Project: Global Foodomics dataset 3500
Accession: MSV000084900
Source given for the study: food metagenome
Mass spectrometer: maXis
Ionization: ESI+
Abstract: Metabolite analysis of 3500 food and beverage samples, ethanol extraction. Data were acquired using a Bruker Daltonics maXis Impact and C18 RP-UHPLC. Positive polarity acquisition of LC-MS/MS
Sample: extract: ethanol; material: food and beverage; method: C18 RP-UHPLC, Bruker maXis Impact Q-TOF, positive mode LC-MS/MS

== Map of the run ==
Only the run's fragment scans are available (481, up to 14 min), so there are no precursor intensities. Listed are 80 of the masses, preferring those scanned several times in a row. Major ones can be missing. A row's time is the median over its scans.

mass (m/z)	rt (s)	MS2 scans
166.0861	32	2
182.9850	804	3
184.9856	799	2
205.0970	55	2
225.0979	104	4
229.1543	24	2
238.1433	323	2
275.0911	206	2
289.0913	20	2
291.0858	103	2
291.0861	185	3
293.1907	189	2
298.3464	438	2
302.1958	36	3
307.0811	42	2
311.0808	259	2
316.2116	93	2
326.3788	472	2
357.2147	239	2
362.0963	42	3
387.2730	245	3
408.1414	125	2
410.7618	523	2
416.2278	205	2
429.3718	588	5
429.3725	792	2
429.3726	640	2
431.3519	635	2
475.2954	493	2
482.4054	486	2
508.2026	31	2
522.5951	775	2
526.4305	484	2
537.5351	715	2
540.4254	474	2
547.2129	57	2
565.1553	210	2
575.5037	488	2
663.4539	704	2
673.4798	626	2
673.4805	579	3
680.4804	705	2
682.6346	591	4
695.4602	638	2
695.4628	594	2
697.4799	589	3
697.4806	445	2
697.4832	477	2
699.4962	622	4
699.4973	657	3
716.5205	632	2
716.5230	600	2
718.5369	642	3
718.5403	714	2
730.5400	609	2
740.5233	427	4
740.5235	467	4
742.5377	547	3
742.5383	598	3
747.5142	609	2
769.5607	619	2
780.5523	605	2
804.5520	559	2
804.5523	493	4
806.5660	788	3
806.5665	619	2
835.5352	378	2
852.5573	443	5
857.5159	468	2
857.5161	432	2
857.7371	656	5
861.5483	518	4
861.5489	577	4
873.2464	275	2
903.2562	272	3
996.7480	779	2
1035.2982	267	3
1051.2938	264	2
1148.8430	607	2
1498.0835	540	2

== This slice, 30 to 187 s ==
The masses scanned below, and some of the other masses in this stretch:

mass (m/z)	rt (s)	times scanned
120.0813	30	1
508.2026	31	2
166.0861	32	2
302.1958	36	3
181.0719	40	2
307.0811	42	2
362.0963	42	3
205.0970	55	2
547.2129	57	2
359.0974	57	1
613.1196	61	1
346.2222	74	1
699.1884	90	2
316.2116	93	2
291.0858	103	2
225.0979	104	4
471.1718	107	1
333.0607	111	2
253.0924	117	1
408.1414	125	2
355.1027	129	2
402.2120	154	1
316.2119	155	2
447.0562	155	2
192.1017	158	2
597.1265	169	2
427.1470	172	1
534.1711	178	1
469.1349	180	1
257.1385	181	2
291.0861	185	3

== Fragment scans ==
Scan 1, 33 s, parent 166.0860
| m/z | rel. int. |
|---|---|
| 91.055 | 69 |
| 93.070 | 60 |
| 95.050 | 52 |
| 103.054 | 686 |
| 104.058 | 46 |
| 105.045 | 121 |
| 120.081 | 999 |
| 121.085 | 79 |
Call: Putatively Phenylalanine (C9H11NO2, [M+H]+): NC(Cc1ccccc1)C(=O)O.
Fragment ions: 91.055: C7H7+ benzyl/tropylium; 93.070: C7H9+ from *Cc1ccccc1; 95.050: C6H7O+; 103.054: C8H7+; 120.081: C8H10N+ phenylalanine immonium

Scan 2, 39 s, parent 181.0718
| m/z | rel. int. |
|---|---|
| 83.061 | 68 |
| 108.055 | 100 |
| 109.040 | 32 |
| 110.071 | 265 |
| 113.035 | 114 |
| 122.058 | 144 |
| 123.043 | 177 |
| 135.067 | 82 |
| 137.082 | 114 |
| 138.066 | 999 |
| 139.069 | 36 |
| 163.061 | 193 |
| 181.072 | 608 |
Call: Neutral formula C7H8N4O2 ([M+H]+); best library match Theobromine, SMILES Cn1cnc2c1c(=O)[nH]c(=O)n2C.
Fragment ions: 108.055: C5H6N3+; 109.040: C5H5N2O+; 110.071: C5H8N3+; 113.035: C4H5N2O2+; 122.058: C5H6N4+•; 123.043: C5H5N3O+•; 135.067: C6H7N4+; 137.082: C6H9N4+; 138.066: C6H8N3O+; 163.061: C7H7N4O+; 181.072: precursor

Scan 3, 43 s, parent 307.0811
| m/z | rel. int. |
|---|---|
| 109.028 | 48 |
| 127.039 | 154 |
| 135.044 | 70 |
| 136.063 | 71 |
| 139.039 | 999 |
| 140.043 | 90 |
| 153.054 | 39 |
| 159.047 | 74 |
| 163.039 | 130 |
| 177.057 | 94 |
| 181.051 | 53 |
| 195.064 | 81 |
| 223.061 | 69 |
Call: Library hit: Epigallocatechin; C15H14O7; [M+H]+; c12cc(O)cc(O)c1CC(O)C(c1cc(O)c(O)c(O)c1)O2.
Fragment ions: 127.039: C6H7O3+ from *c1cc(O)c(O)c(O)c1; 135.044: C8H7O2+; 139.039: C7H7O3+; 153.054: C8H9O3+; 163.039: C9H7O3+; 195.064: C10H11O4+

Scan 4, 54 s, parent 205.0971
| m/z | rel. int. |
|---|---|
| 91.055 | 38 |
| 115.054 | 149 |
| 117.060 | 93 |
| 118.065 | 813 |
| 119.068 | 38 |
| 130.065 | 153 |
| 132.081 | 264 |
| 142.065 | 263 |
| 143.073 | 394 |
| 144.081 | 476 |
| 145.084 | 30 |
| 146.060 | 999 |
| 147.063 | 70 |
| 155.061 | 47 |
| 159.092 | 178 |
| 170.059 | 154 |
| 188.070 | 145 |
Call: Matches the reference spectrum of Tryptophan. Formula C11H12N2O2, ion [M+H]+, structure NC(Cc1c[nH]c2ccccc12)C(=O)O.
Fragment ions: 91.055: C7H7+; 115.054: C9H7+; 118.065: C8H8N+ from *c1c[nH]c2ccccc12; 130.065: C9H8N+ indolylmethyl (quinolinium); 132.081: C9H10N+ from *Cc1c[nH]c2ccccc12; 142.065: C10H8N+; 143.073: C10H9N+•; 144.081: C10H10N+; 146.060: C9H8NO+; 159.092: C10H11N2+ tryptophan immonium; 188.070: C11H10NO2+

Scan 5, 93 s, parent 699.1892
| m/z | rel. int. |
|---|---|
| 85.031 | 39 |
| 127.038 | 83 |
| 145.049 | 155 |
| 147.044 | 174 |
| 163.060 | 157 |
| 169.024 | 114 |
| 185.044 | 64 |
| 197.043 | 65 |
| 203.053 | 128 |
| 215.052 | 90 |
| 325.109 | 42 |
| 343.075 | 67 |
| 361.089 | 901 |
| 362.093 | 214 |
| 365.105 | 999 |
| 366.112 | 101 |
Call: Composition C32H36NaO16+; not identified further.
Fragment ions: 127.038: C6H7O3+; 145.049: C6H9O4+; 147.044: C9H7O2+; 163.060: C6H11O5+; 185.044: C8H9O5+; 197.043: C7H10NaO5+; 203.053: C6H12NaO6+; 215.052: C7H12NaO6+; 361.089: C16H18NaO8+; 365.105: C12H22NaO11+

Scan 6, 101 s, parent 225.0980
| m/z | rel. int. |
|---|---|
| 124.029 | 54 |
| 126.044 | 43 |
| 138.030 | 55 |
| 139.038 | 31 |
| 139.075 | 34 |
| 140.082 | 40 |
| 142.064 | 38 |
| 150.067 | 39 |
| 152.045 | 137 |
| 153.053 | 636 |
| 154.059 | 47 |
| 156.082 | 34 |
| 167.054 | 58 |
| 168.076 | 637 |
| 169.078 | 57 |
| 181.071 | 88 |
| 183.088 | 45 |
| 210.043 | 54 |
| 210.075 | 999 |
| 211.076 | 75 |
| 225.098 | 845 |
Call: Ion C9H13N4O3+, likely [M+H]+ of C9H12N4O3; structure open.
Fragment ions: 138.030: C5H4N3O2+; 140.082: C6H10N3O+; 152.045: C6H6N3O2+; 153.053: C6H7N3O2+•; 168.076: C7H10N3O2+; 183.088: C7H11N4O2+; 210.075: C8H10N4O3+•; 225.098: precursor

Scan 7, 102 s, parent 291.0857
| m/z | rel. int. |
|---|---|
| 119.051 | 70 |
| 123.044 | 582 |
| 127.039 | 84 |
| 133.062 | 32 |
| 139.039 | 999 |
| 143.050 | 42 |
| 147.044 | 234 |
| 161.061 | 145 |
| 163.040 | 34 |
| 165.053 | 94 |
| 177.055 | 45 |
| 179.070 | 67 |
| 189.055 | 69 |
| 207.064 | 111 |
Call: C15H14O6, seen as [M+H]+. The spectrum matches epicatechin, Oc1cc(O)c2c(c1)OC(c1ccc(O)c(O)c1)C(O)C2 (MSI level 2). The spectrum does not separate it from 3`,4,4`,5,7-Pentahydroxyflavan (Oc1cc(O)c2c(c1)OC(c1ccc(O)c(O)c1)CC2O).
Fragment ions: 123.044: C7H7O2+; 127.039: C6H7O3+; 139.039: C7H7O3+; 143.050: C10H7O+; 147.044: C9H7O2+; 177.055: C10H9O3+; 179.070: C10H11O3+; 189.055: C11H9O3+

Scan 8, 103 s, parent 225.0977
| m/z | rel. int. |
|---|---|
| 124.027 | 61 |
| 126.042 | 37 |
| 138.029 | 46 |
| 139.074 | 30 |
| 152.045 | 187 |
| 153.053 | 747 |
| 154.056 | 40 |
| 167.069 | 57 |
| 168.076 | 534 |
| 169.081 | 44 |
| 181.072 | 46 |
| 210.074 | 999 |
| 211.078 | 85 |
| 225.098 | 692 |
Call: Ion C9H13N4O3+, likely [M+H]+ of C9H12N4O3; structure open.
Fragment ions: 138.029: C5H4N3O2+; 152.045: C6H6N3O2+; 153.053: C6H7N3O2+•; 168.076: C7H10N3O2+; 181.072: C7H9N4O2+; 210.074: C8H10N4O3+•; 225.098: precursor

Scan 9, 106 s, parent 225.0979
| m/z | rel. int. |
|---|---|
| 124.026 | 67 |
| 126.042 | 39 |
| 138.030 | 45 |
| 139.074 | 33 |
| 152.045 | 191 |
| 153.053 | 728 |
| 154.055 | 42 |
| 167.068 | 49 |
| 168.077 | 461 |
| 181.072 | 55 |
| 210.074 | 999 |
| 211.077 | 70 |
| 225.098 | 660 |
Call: Ion C9H13N4O3+, likely [M+H]+ of C9H12N4O3; structure open.
Fragment ions: 138.030: C5H4N3O2+; 152.045: C6H6N3O2+; 153.053: C6H7N3O2+•; 168.077: C7H10N3O2+; 181.072: C7H9N4O2+; 210.074: C8H10N4O3+•; 225.098: precursor

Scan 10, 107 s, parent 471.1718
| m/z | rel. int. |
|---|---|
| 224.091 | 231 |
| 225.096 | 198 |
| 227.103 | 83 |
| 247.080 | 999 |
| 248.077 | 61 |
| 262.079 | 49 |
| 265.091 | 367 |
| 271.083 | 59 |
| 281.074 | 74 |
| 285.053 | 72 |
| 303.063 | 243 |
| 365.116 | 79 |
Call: Comes out with scan 6, and together they fit one molecule, C9H12N4O3, as [M+H]+ there and [2M+Na]+ here. So this ion is probably C18H24N8NaO6+.
Fragment ions: 247.080: C9H12N4NaO3+; 248.077: C10H10N5O3+

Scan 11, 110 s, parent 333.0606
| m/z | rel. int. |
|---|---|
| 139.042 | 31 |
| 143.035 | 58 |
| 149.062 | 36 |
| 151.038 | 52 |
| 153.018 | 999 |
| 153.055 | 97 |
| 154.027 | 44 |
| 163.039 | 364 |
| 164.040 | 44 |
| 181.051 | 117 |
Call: Composition C16H13O8+; not identified further.
Fragment ions: 151.038: C8H7O3+; 153.018: C7H5O4+; 153.055: C8H9O3+; 163.039: C9H7O3+

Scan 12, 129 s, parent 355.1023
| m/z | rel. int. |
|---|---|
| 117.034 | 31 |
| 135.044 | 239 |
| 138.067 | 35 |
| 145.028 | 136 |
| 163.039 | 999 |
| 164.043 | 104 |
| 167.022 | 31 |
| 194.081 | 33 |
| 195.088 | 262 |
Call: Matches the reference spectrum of Chlorogenic Acid. Formula C16H18O9, ion [M+H]+, structure O=C(C=Cc1ccc(O)c(O)c1)OC1CC(O)(C(=O)O)CC(O)C1O. Ambiguous: Cryptochlorogenic acid (O=C(C=Cc1ccc(O)c(O)c1)OC1C(O)CC(O)(C(=O)O)CC1O) fits too.
Fragment ions: 117.034: C8H5O+; 135.044: C8H7O2+; 145.028: C9H5O2+; 163.039: C9H7O3+

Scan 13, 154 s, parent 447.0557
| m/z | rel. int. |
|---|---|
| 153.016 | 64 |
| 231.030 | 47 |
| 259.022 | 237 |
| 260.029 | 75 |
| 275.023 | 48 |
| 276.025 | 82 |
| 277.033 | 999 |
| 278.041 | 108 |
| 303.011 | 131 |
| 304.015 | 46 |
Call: Tentative composition C20H15O12+. This ion alone may not settle the call.
Fragment ions: 277.033: C13H9O7+

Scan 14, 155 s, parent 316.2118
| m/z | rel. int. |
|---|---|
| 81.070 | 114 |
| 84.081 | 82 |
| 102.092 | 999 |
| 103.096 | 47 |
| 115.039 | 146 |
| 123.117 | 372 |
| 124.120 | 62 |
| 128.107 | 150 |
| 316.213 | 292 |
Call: Ion C16H30NO5+, likely [M+H]+ of C16H29NO5; structure open. Likely class: Fatty Acyls.
Fragment ions: 81.070: C6H9+; 84.081: C5H10N+; 102.092: C5H12NO+; 115.039: C5H7O3+; 123.117: C9H15+; 128.107: C7H14NO+; 316.213: precursor
Candidates for C16H29NO5 [M+H]+, with the chance of each: COC(=O)CCC(=O)OCCN1C(C)(C)CC(O)CC1(C)C: 0.11; CC1(C)CC(OC(=O)CCCC(=O)O)CC(C)(C)N1CCO (in silico): 0.03; COC(=O)CCC(=O)OC1CC(C)(C)N(CCO)C(C)(C)C1 (in silico): 0.03; none of these: 0.83

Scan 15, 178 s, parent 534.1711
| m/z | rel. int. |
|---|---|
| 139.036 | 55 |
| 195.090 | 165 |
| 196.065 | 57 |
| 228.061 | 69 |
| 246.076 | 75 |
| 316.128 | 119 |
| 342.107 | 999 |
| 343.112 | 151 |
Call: Formula candidates: C20H34NNaO12P+ 0.26.

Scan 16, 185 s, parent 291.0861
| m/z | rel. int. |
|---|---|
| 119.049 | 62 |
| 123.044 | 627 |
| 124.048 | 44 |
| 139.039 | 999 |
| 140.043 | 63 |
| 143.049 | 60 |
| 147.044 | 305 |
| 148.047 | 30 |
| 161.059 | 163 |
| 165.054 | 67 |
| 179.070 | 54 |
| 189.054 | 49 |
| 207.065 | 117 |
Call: Level 2: epicatechin | C15H14O6 | [M+H]+ | Oc1cc(O)c2c(c1)OC(c1ccc(O)c(O)c1)C(O)C2 Could also be 3`,4,4`,5,7-Pentahydroxyflavan (Oc1cc(O)c2c(c1)OC(c1ccc(O)c(O)c1)CC2O).
Fragment ions: 119.049: C8H7O+; 123.044: C7H7O2+; 139.039: C7H7O3+; 143.049: C10H7O+; 147.044: C9H7O2+; 161.059: C10H9O2+; 165.054: C9H9O3+; 179.070: C10H11O3+; 189.054: C11H9O3+; 207.065: C11H11O4+

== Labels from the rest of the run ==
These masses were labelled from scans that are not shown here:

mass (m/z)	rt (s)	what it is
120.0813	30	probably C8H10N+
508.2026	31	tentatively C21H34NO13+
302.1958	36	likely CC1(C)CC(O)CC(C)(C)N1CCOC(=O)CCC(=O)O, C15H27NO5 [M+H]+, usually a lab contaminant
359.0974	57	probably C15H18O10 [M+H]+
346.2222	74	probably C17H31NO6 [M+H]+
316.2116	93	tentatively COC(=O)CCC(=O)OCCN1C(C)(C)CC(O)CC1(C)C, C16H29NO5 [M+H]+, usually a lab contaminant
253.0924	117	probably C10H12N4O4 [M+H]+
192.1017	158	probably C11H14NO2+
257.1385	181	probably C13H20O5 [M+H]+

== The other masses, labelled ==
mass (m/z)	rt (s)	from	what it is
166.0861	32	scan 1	putatively Phenylalanine, C9H11NO2 [M+H]+
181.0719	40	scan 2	putatively Theobromine, C7H8N4O2 [M+H]+
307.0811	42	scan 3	putatively Epigallocatechin, C15H14O7 [M+H]+
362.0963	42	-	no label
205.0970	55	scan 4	putatively Tryptophan, C11H12N2O2 [M+H]+
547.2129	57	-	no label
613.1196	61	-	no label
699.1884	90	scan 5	C32H36NaO16+
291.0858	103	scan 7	putatively epicatechin or an isomer, C15H14O6 [M+H]+
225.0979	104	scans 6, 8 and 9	probably C9H12N4O3 [M+H]+
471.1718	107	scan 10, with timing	probably [2M+Na]+ of the molecule that gives 225.0979 (C9H12N4O3)
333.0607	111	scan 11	C16H13O8+
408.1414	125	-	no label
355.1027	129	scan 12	putatively Chlorogenic Acid or an isomer, C16H18O9 [M+H]+
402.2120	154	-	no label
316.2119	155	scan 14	probably C16H29NO5 [M+H]+
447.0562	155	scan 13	tentatively C20H15O12+
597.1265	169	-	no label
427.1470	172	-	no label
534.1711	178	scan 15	no label
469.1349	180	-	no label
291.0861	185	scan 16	putatively epicatechin or an isomer, C15H14O6 [M+H]+

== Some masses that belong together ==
- At 104 s, 2 masses probably come from one molecule, C9H12N4O3: 225.0979 [M+H]+ and 471.1718 [2M+Na]+.